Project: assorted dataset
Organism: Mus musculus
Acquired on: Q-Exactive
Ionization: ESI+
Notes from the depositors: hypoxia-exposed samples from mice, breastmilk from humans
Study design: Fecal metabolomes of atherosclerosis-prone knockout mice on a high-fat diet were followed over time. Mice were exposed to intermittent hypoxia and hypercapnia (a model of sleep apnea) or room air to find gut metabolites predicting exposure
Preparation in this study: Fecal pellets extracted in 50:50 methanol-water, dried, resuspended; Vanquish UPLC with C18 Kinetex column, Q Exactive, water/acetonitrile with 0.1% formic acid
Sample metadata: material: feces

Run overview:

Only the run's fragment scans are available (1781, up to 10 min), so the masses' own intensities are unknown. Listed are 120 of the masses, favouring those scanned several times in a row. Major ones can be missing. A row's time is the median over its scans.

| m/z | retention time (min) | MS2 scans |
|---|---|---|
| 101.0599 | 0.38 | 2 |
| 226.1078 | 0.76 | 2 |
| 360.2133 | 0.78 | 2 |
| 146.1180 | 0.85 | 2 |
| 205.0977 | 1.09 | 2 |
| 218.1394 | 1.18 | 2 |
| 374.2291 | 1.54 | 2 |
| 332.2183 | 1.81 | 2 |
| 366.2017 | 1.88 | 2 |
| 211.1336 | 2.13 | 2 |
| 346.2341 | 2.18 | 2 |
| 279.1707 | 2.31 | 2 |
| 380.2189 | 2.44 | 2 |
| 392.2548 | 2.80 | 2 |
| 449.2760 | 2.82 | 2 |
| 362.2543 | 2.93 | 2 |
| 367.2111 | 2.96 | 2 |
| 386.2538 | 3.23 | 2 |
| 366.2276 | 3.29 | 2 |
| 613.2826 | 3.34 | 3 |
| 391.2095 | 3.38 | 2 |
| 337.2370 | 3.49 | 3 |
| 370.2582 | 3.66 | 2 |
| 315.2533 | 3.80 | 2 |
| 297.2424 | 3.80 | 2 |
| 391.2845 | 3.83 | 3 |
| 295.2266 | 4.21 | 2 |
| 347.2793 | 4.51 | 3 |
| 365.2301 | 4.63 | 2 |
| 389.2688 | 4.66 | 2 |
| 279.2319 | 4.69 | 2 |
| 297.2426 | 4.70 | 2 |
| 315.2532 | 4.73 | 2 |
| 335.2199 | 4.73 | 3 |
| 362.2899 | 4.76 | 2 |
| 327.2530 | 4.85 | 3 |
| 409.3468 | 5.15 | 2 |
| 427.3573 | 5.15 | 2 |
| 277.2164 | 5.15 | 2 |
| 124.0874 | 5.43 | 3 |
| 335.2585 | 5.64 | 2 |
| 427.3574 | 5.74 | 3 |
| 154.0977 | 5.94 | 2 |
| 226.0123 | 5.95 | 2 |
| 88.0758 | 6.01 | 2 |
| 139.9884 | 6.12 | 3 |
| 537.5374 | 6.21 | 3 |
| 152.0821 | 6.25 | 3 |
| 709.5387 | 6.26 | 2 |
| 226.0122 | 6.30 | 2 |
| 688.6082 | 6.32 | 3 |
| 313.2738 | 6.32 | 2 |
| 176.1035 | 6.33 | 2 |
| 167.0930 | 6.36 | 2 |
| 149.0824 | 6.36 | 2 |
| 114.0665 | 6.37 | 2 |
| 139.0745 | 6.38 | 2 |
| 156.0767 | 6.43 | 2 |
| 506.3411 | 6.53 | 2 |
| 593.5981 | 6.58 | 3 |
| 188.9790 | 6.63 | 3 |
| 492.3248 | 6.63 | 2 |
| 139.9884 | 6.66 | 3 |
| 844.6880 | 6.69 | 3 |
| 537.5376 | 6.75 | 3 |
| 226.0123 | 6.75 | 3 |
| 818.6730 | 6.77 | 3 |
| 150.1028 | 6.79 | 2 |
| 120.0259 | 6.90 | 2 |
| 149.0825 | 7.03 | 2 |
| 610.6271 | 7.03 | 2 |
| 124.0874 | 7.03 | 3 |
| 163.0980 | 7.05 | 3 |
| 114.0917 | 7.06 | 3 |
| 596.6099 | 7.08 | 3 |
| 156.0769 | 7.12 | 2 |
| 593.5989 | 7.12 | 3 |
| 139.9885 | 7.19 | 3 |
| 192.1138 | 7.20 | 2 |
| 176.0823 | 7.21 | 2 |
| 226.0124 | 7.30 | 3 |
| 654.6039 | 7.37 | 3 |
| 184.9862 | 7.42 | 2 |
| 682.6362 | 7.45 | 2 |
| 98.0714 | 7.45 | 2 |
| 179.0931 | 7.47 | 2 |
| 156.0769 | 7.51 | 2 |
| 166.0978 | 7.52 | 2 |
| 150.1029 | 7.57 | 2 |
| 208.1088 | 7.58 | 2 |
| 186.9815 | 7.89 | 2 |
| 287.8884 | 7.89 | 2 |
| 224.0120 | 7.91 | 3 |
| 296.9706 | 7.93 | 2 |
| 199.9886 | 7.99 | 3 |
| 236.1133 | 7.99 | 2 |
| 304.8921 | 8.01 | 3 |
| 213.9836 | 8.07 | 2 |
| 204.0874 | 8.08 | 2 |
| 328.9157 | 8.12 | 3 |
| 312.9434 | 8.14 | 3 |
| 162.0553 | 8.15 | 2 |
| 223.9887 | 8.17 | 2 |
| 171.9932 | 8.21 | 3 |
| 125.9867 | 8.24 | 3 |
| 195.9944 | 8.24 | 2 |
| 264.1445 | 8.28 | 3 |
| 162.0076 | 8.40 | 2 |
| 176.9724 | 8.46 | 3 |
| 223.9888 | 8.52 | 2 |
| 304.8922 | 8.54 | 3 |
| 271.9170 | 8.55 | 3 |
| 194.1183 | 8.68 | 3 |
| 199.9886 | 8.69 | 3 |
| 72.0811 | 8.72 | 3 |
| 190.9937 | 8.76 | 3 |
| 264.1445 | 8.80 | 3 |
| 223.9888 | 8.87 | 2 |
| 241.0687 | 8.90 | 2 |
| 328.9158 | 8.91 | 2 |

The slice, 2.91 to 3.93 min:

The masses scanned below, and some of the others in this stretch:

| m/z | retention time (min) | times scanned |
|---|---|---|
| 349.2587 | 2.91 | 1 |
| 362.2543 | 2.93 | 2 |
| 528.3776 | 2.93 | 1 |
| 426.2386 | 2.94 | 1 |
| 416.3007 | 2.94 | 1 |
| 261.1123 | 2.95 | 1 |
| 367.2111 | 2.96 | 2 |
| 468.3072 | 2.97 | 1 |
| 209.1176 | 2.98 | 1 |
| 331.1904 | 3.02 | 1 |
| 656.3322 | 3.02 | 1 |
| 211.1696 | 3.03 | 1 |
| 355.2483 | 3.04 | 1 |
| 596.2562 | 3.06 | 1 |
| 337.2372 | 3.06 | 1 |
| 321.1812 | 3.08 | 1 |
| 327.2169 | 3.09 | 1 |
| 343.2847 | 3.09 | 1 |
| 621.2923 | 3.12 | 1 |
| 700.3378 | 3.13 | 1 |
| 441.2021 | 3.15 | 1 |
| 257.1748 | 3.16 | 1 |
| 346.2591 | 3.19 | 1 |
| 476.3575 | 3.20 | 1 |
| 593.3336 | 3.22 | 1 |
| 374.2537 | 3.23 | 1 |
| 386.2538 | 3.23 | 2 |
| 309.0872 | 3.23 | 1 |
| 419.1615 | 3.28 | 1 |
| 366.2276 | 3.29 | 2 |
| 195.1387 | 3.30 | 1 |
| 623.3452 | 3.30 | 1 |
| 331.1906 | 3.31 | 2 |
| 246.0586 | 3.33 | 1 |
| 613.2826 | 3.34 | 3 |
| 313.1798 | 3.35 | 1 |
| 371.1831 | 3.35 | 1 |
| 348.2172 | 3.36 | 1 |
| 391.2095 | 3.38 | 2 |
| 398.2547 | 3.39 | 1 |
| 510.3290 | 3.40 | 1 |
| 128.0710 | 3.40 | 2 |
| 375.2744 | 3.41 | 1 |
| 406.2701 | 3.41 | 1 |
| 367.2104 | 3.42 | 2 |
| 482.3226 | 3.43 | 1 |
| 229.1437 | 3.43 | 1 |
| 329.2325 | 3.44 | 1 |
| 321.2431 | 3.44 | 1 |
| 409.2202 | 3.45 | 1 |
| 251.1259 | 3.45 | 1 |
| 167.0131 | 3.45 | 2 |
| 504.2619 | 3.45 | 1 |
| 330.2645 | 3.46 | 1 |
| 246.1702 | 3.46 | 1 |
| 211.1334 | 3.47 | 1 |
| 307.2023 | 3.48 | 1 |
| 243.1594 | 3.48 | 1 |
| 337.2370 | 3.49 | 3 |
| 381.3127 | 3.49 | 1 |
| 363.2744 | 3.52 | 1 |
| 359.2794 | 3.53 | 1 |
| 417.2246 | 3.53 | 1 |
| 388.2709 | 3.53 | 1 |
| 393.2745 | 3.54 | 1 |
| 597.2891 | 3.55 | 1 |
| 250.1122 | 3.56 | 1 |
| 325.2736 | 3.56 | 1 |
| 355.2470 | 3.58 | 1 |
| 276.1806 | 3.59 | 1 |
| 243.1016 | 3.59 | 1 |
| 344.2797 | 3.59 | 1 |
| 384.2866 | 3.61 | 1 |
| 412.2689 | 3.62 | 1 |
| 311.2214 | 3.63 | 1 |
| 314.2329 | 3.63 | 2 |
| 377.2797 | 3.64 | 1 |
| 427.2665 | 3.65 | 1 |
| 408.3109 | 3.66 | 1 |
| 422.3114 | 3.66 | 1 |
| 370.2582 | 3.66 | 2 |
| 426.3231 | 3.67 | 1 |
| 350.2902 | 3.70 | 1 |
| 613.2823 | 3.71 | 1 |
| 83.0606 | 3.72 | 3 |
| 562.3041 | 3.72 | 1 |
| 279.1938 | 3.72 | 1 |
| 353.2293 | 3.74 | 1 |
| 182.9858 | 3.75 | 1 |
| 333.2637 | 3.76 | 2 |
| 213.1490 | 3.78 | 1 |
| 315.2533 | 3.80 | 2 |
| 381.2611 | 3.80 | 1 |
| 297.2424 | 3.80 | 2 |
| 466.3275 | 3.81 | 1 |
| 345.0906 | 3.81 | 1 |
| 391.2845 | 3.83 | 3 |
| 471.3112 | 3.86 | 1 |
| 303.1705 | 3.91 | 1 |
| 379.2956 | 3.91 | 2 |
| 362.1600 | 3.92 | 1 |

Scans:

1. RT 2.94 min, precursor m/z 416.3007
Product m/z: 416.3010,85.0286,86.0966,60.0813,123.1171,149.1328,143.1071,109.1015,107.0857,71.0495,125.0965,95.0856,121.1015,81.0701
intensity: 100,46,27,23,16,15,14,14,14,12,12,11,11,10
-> [M+H]+ of CAR 15:1;O2, C22H41NO6 (rule-based lipid annotation). Only the carbons, unsaturation and extra oxygens of the chain are known.
Peak formulas, by exact mass: 60.0813 = C3H10N+; 71.0495 = C4H7O+; 81.0701 = C6H9+; 85.0286 = C4H5O2+; 86.0966 = C5H12N+; 95.0856 = C7H11+; 107.0857 = C8H11+; 109.1015 = C8H13+; 123.1171 = C9H15+; 125.0965 = C8H13O+; 143.1071 = C8H15O2+; 149.1328 = C11H17+; 416.3010 = precursor

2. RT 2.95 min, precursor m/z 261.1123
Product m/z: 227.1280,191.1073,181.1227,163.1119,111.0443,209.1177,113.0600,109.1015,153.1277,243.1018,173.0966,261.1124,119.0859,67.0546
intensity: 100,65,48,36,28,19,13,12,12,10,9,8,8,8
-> C15H17O4+; most likely C15H16O4 as [M+H]+. No structure assigned.

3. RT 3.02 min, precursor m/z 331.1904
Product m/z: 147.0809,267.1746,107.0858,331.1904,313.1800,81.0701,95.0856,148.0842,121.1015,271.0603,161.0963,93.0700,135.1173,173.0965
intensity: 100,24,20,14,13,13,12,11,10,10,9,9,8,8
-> Composition C20H27O4+; not identified further.
Peak formulas, by exact mass: 81.0701 = C6H9+; 93.0700 = C7H9+; 95.0856 = C7H11+; 107.0858 = C8H11+; 135.1173 = C10H15+; 147.0809 = C10H11O+; 161.0963 = C11H13O+; 173.0965 = C12H13O+; 267.1746 = C19H23O+; 313.1800 = C20H25O3+; 331.1904 = precursor

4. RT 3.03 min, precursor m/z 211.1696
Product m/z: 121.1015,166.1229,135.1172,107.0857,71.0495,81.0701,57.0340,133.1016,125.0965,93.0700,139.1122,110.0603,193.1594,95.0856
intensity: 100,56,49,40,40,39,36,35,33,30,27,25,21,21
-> Neutral losses: H2O to 193.1594. By mass alone: 166.1229 C10H16NO+, 139.1122 C9H15O+, 135.1172 C10H15+, 125.0965 C8H13O+, 107.0857 C8H11+, 95.0856 C7H11+, 93.0700 C7H9+, 81.0701 C6H9+, 71.0495 C4H7O+, 57.0340 C3H5O+. No confident formula. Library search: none.

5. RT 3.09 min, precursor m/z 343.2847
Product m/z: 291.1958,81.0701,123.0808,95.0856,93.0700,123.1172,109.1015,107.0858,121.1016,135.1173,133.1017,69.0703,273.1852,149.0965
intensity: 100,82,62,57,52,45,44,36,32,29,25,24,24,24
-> By mass alone: 135.1173 C10H15+, 133.1017 C10H13+, 123.1172 C9H15+, 123.0808 C8H11O+, 109.1015 C8H13+, 107.0858 C8H11+, 95.0856 C7H11+, 93.0700 C7H9+, 81.0701 C6H9+, 69.0703 C5H9+. No confident formula. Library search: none.

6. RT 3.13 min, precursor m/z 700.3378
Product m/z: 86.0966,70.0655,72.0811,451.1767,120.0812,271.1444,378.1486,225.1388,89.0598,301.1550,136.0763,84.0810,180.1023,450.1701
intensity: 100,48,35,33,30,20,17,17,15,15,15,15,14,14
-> By mass alone: 136.0763 C8H10NO+, 120.0812 C8H10N+, 89.0598 C4H9O2+, 86.0966 C5H12N+, 84.0810 C5H10N+, 72.0811 C4H10N+, 70.0655 C4H8N+. Commonly read as 136.0763 (tyrosine immonium), 120.0812 (phenylalanine immonium), 89.0598 (polyethylene glycol unit), though other structures fit. No confident formula. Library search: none.

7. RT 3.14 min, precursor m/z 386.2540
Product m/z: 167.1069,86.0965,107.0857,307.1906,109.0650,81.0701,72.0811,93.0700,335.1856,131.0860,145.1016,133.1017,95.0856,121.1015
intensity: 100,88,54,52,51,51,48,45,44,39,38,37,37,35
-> Composition C20H36NO6+; not identified further.
Peak formulas, by exact mass: 81.0701 = C6H9+; 93.0700 = C7H9+; 95.0856 = C7H11+; 107.0857 = C8H11+; 109.0650 = C7H9O+; 131.0860 = C10H11+; 133.1017 = C10H13+; 145.1016 = C11H13+; 167.1069 = C10H15O2+; 307.1906 = C18H27O4+

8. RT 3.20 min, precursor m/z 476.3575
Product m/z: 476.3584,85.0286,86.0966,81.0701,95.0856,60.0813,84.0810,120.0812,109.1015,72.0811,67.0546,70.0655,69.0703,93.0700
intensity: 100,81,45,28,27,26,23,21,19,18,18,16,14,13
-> A weak lead: CAR 18:0;O3, C25H49NO7, [M+H]+.
Peak formulas, by exact mass: 60.0813 = C3H10N+; 67.0546 = C5H7+; 69.0703 = C5H9+; 70.0655 = C4H8N+; 72.0811 = C4H10N+; 81.0701 = C6H9+; 84.0810 = C5H10N+; 85.0286 = C4H5O2+; 86.0966 = C5H12N+; 93.0700 = C7H9+; 95.0856 = C7H11+; 109.1015 = C8H13+; 120.0812 = C8H10N+; 476.3584 = precursor

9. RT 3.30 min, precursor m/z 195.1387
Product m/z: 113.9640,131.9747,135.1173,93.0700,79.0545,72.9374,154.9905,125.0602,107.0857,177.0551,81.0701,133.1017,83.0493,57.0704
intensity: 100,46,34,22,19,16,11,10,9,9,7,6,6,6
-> C12H19O2+; most likely C12H18O2 as [M+H]+. No structure assigned. Some main peaks are unassigned, so the spectrum may be mixed.

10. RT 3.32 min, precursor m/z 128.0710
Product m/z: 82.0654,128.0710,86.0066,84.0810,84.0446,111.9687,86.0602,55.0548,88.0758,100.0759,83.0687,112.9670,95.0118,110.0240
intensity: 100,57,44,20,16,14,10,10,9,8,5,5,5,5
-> Composition C6H10NO2+; not identified further.
Peak formulas, by exact mass: 55.0548 = C4H7+; 82.0654 = C5H8N+; 84.0446 = C4H6NO+; 84.0810 = C5H10N+; 86.0602 = C4H8NO+; 100.0759 = C5H10NO+; 128.0710 = precursor
Chance of each structure for C6H11NO3 [M+H-H2O]+: Allysine, NC(CCCC=O)C(=O)O (0.07); 5-oxo-norleucine, CC(=O)CCC(N)C(=O)O (0.04); 4-amino-5-oxohexanoic acid, CC(=O)C(N)CCC(=O)O (0.04); not listed (0.85)

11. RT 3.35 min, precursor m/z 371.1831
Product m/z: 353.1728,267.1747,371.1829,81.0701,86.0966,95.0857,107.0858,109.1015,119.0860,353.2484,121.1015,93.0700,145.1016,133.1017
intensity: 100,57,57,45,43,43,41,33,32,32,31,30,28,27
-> Neutral losses: H2O to 353.1728. By mass alone: 145.1016 C11H13+, 133.1017 C10H13+, 119.0860 C9H11+, 109.1015 C8H13+, 107.0858 C8H11+, 95.0857 C7H11+, 93.0700 C7H9+, 86.0966 C5H12N+, 81.0701 C6H9+. Commonly read as 86.0966 (leucine or isoleucine immonium), though other structures fit. No confident formula. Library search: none.

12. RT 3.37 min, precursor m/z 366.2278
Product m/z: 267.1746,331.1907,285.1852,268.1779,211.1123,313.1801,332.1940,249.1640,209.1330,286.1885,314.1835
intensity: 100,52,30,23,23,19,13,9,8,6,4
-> C20H32NO5+; most likely C20H28O5 as [M+NH4]+. No structure assigned. Class: Prenol lipids.
Peak formulas, by exact mass: 249.1640 = C19H21+; 267.1746 = C19H23O+; 285.1852 = C19H25O2+; 313.1801 = C20H25O3+; 331.1907 = C20H27O4+

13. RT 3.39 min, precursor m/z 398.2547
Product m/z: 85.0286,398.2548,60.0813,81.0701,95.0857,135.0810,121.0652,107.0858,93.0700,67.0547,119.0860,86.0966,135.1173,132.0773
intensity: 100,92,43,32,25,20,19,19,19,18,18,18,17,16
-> Level 3: CAR 14:3;O2 | C21H35NO6 | [M+H]+.
Peak formulas, by exact mass: 60.0813 = C3H10N+; 67.0547 = C5H7+; 81.0701 = C6H9+; 85.0286 = C4H5O2+; 86.0966 = C5H12N+; 93.0700 = C7H9+; 95.0857 = C7H11+; 107.0858 = C8H11+; 119.0860 = C9H11+; 121.0652 = C8H9O+; 135.0810 = C9H11O+; 135.1173 = C10H15+; 398.2548 = precursor

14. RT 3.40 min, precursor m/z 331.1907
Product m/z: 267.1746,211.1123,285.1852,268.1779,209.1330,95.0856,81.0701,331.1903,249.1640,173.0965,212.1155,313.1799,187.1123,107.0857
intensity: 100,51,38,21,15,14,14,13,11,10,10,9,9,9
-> Elutes with scan 12, and the two masses fit one molecule, C20H28O5, as [M+NH4]+ there and [M+H-H2O]+ here. That would make the ion C20H27O4+.
Peak formulas, by exact mass: 81.0701 = C6H9+; 95.0856 = C7H11+; 107.0857 = C8H11+; 173.0965 = C12H13O+; 187.1123 = C13H15O+; 209.1330 = C16H17+; 211.1123 = C15H15O+; 249.1640 = C19H21+; 267.1746 = C19H23O+; 285.1852 = C19H25O2+; 313.1799 = C20H25O3+; 331.1903 = precursor

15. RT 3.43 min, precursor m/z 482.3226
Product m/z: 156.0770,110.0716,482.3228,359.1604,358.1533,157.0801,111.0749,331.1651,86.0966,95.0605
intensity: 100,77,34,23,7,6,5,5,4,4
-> By mass alone: 156.0770 C6H10N3O2+, 110.0716 C5H8N3+. Commonly read as 110.0716 (histidine immonium), though other structures fit. Candidate ion formulas, none certain: C25H44N3O6+ 0.18. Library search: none.

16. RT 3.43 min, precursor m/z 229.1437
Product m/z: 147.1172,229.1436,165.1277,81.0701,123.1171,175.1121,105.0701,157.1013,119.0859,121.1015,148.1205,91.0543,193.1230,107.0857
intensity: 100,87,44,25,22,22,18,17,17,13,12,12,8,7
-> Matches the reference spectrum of FA 12:2;O2: C12H20O4, ion [M+H]+. The places of the oxygens and of any double bond are not determined.
Peak formulas, by exact mass: 81.0701 = C6H9+; 91.0543 = C7H7+; 105.0701 = C8H9+; 107.0857 = C8H11+; 119.0859 = C9H11+; 123.1171 = C9H15+; 147.1172 = C11H15+; 157.1013 = C12H13+; 165.1277 = C11H17O+; 175.1121 = C12H15O+; 193.1230 = C12H17O2+; 229.1436 = precursor

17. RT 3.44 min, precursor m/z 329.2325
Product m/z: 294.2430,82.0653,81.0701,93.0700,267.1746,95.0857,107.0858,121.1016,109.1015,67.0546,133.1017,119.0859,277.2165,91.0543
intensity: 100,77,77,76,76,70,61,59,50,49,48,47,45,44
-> Composition C18H33O5+; not identified further.
Peak formulas, by exact mass: 67.0546 = C5H7+; 81.0701 = C6H9+; 91.0543 = C7H7+; 93.0700 = C7H9+; 95.0857 = C7H11+; 107.0858 = C8H11+; 109.1015 = C8H13+; 119.0859 = C9H11+; 133.1017 = C10H13+

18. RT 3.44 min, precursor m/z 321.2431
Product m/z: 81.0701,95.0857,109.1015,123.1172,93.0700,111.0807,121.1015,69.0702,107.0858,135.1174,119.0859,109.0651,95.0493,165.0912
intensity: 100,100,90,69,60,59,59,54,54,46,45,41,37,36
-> By mass alone: 135.1174 C10H15+, 123.1172 C9H15+, 119.0859 C9H11+, 111.0807 C7H11O+, 109.1015 C8H13+, 109.0651 C7H9O+, 107.0858 C8H11+, 95.0857 C7H11+, 95.0493 C6H7O+, 93.0700 C7H9+, 81.0701 C6H9+, 69.0702 C5H9+. No confident formula. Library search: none.

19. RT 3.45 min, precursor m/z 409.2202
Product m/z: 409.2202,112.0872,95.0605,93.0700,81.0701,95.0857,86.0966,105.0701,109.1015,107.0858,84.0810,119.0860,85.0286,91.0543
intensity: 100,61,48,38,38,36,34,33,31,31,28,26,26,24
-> By mass alone: 119.0860 C9H11+, 112.0872 C5H10N3+, 109.1015 C8H13+, 107.0858 C8H11+, 105.0701 C8H9+, 95.0857 C7H11+, 95.0605 C5H7N2+, 93.0700 C7H9+, 91.0543 C7H7+, 86.0966 C5H12N+, 85.0286 C4H5O2+, 84.0810 C5H10N+, 81.0701 C6H9+. Commonly read as 91.0543 (benzyl or tropylium), 86.0966 (leucine or isoleucine immonium), 84.0810 (lysine or pipecolate immonium), though other structures fit. Candidate ion formulas, none certain: C18H29N6O5+ 0.10. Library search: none.

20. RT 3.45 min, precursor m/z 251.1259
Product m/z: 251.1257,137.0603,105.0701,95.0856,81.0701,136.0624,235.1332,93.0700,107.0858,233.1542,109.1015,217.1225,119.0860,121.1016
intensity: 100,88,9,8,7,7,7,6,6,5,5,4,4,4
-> Elutes with scan 16, and the two masses fit one molecule, C12H20O4, as [M+H]+ there and [M+Na]+ here. That would make the ion C12H20NaO4+.
Peak formulas, by exact mass: 81.0701 = C6H9+; 93.0700 = C7H9+; 95.0856 = C7H11+; 105.0701 = C8H9+; 107.0858 = C8H11+; 109.1015 = C8H13+; 119.0860 = C9H11+; 137.0603 = C8H9O2+; 251.1257 = precursor

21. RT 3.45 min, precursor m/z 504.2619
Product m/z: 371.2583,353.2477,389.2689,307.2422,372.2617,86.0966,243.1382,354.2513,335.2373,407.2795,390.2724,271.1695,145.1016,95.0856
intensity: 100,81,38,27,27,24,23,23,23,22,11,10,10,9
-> Tentative composition C24H42NO8S+.

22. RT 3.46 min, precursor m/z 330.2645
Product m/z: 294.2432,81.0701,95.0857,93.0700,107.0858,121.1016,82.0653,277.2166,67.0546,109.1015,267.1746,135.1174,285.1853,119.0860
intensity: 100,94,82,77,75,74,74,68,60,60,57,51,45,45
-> Composition C18H36NO4+; not identified further.
Peak formulas, by exact mass: 67.0546 = C5H7+; 81.0701 = C6H9+; 82.0653 = C5H8N+; 93.0700 = C7H9+; 95.0857 = C7H11+; 107.0858 = C8H11+; 109.1015 = C8H13+; 119.0860 = C9H11+; 135.1174 = C10H15+; 277.2166 = C18H29O2+; 294.2432 = C18H32NO2+

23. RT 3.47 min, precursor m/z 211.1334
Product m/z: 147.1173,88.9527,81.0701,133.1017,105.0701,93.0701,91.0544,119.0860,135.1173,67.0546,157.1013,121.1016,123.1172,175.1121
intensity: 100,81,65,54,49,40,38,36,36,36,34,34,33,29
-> Appears at about the same time as scan 16, and the two masses fit one molecule, C12H20O4, as [M+H]+ there and [M+H-H2O]+ here. Going by this scan only: Neutral losses: 2 H2O to 175.1121, 3 H2O to 157.1013, CH2O2 + H2O to 147.1173. By mass alone: 147.1173 C11H15+, 135.1173 C10H15+, 133.1017 C10H13+, 123.1172 C9H15+, 119.0860 C9H11+, 105.0701 C8H9+, 93.0701 C7H9+, 91.0544 C7H7+, 81.0701 C6H9+, 67.0546 C5H7+. Commonly read as 91.0544 (benzyl or tropylium), though other structures fit. No confident formula. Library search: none.

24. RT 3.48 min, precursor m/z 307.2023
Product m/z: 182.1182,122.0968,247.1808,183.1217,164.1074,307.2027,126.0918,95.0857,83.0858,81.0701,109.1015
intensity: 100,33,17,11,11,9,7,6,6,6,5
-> Tentative composition C17H27N2O3+.
Peak formulas, by exact mass: 81.0701 = C6H9+; 83.0858 = C6H11+; 95.0857 = C7H11+; 109.1015 = C8H13+; 122.0968 = C8H12N+; 126.0918 = C7H12NO+; 164.1074 = C10H14NO+; 182.1182 = C10H16NO2+; 247.1808 = C15H23N2O+; 307.2027 = precursor

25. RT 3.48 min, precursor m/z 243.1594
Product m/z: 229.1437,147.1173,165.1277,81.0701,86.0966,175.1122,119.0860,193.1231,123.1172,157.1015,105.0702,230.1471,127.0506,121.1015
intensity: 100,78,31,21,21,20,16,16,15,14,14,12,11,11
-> By mass alone: 165.1277 C11H17O+, 123.1172 C9H15+, 86.0966 C5H12N+, 81.0701 C6H9+. Commonly read as 86.0966 (leucine or isoleucine immonium), though other structures fit. No confident formula. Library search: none.

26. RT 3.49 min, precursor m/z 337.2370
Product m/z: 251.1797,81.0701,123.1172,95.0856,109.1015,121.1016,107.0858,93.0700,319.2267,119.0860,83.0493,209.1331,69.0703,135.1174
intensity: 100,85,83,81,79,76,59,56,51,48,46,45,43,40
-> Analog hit: FA 18:3;O2 | [M+H-H2O]+ | delta +44.0262 | +C2H4O. That gives C20H33O4+. Treat the relationship as a lead only.
Peak formulas, by exact mass: 69.0703 = C5H9+; 81.0701 = C6H9+; 83.0493 = C5H7O+; 93.0700 = C7H9+; 95.0856 = C7H11+; 107.0858 = C8H11+; 109.1015 = C8H13+; 119.0860 = C9H11+; 123.1172 = C9H15+; 135.1174 = C10H15+; 319.2267 = C20H31O3+

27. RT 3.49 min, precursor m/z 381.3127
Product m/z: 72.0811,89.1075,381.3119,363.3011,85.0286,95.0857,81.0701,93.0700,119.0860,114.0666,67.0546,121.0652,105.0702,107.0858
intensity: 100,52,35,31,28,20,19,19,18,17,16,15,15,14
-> C22H41N2O3+; most likely C22H40N2O3 as [M+H]+. No structure assigned.
Peak formulas, by exact mass: 67.0546 = C5H7+; 72.0811 = C4H10N+; 81.0701 = C6H9+; 85.0286 = C4H5O2+; 89.1075 = C4H13N2+; 93.0700 = C7H9+; 95.0857 = C7H11+; 105.0702 = C8H9+; 107.0858 = C8H11+; 119.0860 = C9H11+; 121.0652 = C8H9O+; 363.3011 = C22H39N2O2+; 381.3119 = precursor

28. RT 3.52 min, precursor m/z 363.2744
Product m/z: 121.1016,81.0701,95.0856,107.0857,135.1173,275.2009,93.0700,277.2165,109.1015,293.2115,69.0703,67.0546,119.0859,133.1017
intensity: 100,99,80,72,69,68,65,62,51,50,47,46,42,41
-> By mass alone: 135.1173 C10H15+, 133.1017 C10H13+, 119.0859 C9H11+, 109.1015 C8H13+, 107.0857 C8H11+, 95.0856 C7H11+, 93.0700 C7H9+, 81.0701 C6H9+, 69.0703 C5H9+, 67.0546 C5H7+. No confident formula. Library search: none.

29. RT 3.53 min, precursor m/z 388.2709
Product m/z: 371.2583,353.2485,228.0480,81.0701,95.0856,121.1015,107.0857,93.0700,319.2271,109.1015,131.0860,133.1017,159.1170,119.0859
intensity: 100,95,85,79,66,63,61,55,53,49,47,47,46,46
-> Tentative composition C20H38NO6+. Another ion of the same compound would help confirm this.
Peak formulas, by exact mass: 81.0701 = C6H9+; 93.0700 = C7H9+; 95.0856 = C7H11+; 107.0857 = C8H11+; 109.1015 = C8H13+; 119.0859 = C9H11+; 131.0860 = C10H11+; 133.1017 = C10H13+; 159.1170 = C12H15+

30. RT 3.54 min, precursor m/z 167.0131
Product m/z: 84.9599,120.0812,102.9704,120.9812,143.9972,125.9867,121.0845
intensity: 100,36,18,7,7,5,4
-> Reads as calcium adduct ion (CaC5H7N2O2+). A better scan would help confirm this.

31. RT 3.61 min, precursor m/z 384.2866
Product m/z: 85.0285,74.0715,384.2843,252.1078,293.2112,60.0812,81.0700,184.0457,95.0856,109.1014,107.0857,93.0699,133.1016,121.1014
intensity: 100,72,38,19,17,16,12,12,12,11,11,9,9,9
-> By mass alone: 133.1016 C10H13+, 109.1014 C8H13+, 107.0857 C8H11+, 95.0856 C7H11+, 93.0699 C7H9+, 85.0285 C4H5O2+, 81.0700 C6H9+, 74.0715 C2H8N3+, 60.0812 C3H10N+. Commonly read as 85.0285 (the acylcarnitine marker), though other structures fit. Candidate ion formulas, none certain: C20H38N3O4+ 0.13. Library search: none.

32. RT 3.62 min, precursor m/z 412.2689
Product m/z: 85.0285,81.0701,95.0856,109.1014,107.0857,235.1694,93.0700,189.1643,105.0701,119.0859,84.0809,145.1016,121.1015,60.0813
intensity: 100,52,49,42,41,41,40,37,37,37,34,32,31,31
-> [M+H]+ of CAR 15:3;O2, C22H37NO6 (rule-based lipid annotation). Only the carbons, unsaturation and extra oxygens of the chain are known.
Peak formulas, by exact mass: 60.0813 = C3H10N+; 81.0701 = C6H9+; 84.0809 = C5H10N+; 85.0285 = C4H5O2+; 93.0700 = C7H9+; 95.0856 = C7H11+; 105.0701 = C8H9+; 107.0857 = C8H11+; 109.1014 = C8H13+; 119.0859 = C9H11+; 145.1016 = C11H13+; 189.1643 = C14H21+; 235.1694 = C15H23O2+

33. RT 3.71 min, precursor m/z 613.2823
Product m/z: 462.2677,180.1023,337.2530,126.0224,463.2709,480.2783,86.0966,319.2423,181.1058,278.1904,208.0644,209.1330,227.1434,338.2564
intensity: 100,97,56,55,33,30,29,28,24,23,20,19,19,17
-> Composition C26H49N2O10S2+; not identified further.
Peak formulas, by exact mass: 86.0966 = C5H12N+; 126.0224 = C2H8NO3S+; 180.1023 = C10H14NO2+; 208.0644 = C7H14NO4S+; 227.1434 = C16H19O+; 278.1904 = C20H24N+

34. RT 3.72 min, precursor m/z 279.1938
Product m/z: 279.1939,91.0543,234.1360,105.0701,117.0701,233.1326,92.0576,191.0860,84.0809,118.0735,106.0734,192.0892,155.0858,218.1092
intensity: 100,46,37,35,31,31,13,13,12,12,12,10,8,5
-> Neutral losses: C2H7N to 234.1360. By mass alone: 117.0701 C9H9+, 105.0701 C8H9+, 91.0543 C7H7+, 84.0809 C5H10N+. Commonly read as 91.0543 (benzyl or tropylium), 84.0809 (lysine or pipecolate immonium), though other structures fit. No confident formula. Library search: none.

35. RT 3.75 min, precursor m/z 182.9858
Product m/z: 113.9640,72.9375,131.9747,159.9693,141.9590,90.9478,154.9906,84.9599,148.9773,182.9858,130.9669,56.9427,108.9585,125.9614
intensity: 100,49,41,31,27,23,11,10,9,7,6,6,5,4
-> Likely inorganic or metal-containing ion.

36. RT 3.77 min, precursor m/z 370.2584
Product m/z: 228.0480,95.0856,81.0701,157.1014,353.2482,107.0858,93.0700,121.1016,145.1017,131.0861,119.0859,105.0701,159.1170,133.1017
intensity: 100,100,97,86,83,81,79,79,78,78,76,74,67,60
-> Composition C20H36NO5+; not identified further.
Peak formulas, by exact mass: 81.0701 = C6H9+; 93.0700 = C7H9+; 95.0856 = C7H11+; 105.0701 = C8H9+; 107.0858 = C8H11+; 119.0859 = C9H11+; 131.0861 = C10H11+; 133.1017 = C10H13+; 145.1017 = C11H13+; 157.1014 = C12H13+; 159.1170 = C12H15+

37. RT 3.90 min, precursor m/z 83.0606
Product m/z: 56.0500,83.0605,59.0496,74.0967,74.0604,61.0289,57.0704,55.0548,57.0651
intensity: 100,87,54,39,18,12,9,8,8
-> Tentatively Fomepizole, Cc1cn[nH]c1 (C4H6N2, [M+H]+).

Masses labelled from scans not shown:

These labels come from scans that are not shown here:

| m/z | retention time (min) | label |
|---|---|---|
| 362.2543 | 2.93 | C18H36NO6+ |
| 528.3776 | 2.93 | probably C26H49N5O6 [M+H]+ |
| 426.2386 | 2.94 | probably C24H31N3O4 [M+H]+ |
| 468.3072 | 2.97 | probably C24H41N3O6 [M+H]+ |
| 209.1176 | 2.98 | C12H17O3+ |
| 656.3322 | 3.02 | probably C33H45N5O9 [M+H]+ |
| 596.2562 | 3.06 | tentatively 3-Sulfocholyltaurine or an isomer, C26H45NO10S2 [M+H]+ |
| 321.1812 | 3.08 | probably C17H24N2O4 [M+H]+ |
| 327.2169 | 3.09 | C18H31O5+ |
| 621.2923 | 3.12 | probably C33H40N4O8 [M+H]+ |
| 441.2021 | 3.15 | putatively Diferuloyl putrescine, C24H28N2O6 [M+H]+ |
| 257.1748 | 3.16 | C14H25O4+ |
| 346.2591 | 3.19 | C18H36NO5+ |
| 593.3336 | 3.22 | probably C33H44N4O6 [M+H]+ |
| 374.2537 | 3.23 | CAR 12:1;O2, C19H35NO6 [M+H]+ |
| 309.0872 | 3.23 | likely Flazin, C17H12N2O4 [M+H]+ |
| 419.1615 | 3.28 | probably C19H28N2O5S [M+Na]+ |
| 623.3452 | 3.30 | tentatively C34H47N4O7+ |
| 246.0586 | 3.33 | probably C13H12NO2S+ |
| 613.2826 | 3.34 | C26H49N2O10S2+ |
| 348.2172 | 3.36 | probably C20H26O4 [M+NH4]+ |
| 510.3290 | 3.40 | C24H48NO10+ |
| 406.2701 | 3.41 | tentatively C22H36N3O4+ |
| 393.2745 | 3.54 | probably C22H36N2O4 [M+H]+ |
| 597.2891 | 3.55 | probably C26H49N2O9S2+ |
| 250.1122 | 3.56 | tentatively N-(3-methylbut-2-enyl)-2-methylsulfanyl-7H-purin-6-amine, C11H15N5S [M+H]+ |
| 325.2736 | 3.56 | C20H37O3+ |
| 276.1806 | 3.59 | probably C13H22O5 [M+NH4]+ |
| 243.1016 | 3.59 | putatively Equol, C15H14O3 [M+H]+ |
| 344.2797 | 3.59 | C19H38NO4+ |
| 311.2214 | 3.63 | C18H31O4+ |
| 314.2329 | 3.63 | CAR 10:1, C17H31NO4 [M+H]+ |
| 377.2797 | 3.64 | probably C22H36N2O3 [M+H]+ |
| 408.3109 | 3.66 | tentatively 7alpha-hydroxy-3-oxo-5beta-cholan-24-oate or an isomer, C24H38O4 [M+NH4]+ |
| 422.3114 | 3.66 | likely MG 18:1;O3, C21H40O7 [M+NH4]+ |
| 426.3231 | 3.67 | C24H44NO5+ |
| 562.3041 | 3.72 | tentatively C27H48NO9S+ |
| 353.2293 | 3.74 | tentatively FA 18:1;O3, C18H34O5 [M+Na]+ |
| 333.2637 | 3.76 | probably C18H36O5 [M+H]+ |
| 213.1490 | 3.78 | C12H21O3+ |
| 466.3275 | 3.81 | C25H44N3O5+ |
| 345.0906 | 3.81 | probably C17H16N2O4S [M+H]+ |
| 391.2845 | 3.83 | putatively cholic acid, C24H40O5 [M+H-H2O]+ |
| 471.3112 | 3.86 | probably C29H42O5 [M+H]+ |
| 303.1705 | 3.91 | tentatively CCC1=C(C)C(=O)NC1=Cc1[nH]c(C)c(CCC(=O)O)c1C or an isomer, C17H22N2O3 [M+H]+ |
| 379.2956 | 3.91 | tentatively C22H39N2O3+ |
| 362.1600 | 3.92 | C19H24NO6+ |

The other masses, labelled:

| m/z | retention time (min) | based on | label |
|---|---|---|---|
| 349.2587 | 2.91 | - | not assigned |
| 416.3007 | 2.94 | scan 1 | CAR 15:1;O2, C22H41NO6 [M+H]+ |
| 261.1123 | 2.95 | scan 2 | probably C15H16O4 [M+H]+ |
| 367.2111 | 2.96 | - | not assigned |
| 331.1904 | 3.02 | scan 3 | C20H27O4+ |
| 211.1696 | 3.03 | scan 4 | not assigned |
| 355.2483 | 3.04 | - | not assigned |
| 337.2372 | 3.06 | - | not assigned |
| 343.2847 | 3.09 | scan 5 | not assigned |
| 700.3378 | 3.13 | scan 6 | not assigned |
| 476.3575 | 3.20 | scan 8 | tentatively CAR 18:0;O3, C25H49NO7 [M+H]+ |
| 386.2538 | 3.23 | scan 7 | C20H36NO6+ |
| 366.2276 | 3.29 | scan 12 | probably C20H28O5 [M+NH4]+ |
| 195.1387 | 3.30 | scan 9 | probably C12H18O2 [M+H]+ (the spectrum may be mixed) |
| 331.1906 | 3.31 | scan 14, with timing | probably [M+H-H2O]+ of the molecule that gives 366.2276 (C20H28O5) |
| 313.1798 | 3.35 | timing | probably [M+H-2H2O]+ of the molecule that gives 366.2276 (C20H28O5) |
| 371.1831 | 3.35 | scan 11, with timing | probably [M+Na]+ of the molecule that gives 366.2276 (C20H28O5) |
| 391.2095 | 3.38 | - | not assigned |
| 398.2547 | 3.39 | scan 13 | CAR 14:3;O2, C21H35NO6 [M+H]+ |
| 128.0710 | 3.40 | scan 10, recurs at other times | C6H10NO2+ (perhaps background, or a peak's tail) |
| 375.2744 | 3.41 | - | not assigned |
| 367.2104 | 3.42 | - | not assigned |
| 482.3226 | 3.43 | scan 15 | not assigned |
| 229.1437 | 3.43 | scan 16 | putatively FA 12:2;O2, C12H20O4 [M+H]+ |
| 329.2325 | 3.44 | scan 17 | C18H33O5+ |
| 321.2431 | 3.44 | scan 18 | not assigned |
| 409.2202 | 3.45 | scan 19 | not assigned |
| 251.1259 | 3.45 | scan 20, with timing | probably [M+Na]+ of the molecule that gives 229.1437 (putatively FA 12:2;O2) |
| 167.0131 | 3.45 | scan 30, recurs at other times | probably a calcium adduct ion (perhaps background, or a peak's tail) |
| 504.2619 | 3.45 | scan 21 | tentatively C24H42NO8S+ |
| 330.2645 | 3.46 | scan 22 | C18H36NO4+ |
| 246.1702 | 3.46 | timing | probably [M+NH4]+ of the molecule that gives 229.1437 (putatively FA 12:2;O2) |
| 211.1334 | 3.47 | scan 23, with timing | probably [M+H-H2O]+ of the molecule that gives 229.1437 (putatively FA 12:2;O2) |
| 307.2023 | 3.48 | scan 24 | tentatively C17H27N2O3+ |
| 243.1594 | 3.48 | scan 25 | not assigned |
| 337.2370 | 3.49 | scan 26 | C20H33O4+ |
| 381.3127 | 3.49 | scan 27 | probably C22H40N2O3 [M+H]+ |
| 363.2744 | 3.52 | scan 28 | not assigned |
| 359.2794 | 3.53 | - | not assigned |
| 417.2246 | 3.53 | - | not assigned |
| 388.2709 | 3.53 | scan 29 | tentatively C20H38NO6+ |
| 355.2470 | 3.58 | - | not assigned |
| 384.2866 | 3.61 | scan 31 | not assigned |
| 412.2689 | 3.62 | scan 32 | CAR 15:3;O2, C22H37NO6 [M+H]+ |
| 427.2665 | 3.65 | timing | probably [M+Na]+ of the molecule that gives 422.3114 (likely MG 18:1;O3) |
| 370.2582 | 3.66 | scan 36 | C20H36NO5+ |
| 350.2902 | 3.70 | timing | probably [M+NH4]+ of the molecule that gives 333.2637 (C18H36O5) |
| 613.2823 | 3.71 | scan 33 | C26H49N2O10S2+ |
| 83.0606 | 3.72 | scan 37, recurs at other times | tentatively Fomepizole, C4H6N2 [M+H]+ (perhaps background, or a peak's tail) |
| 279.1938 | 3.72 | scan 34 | not assigned |
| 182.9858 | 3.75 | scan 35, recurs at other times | probably an inorganic or metal-containing ion (perhaps background, or a peak's tail) |
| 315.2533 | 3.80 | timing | probably [M+H-H2O]+ of the molecule that gives 333.2637 (C18H36O5) |
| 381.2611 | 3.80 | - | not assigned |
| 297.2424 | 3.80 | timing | probably [M+H-2H2O]+ of the molecule that gives 333.2637 (C18H36O5) |

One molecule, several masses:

- At 3.29 min, 4 masses probably come from one molecule, C20H28O5: 366.2276 [M+NH4]+, 371.1831 [M+Na]+, 331.1906 [M+H-H2O]+ and 313.1798 [M+H-2H2O]+.
- At 3.43 min, 4 masses probably come from one molecule, putatively FA 12:2;O2 (C12H20O4): 229.1437 [M+H]+, 251.1259 [M+Na]+, 246.1702 [M+NH4]+ and 211.1334 [M+H-H2O]+.
- At 3.66 min, 2 masses probably come from one molecule, likely MG 18:1;O3 (C21H40O7): 422.3114 [M+NH4]+ and 427.2665 [M+Na]+.
- At 3.76 min, 4 masses probably come from one molecule, C18H36O5: 333.2637 [M+H]+, 350.2902 [M+NH4]+, 315.2533 [M+H-H2O]+ and 297.2424 [M+H-2H2O]+.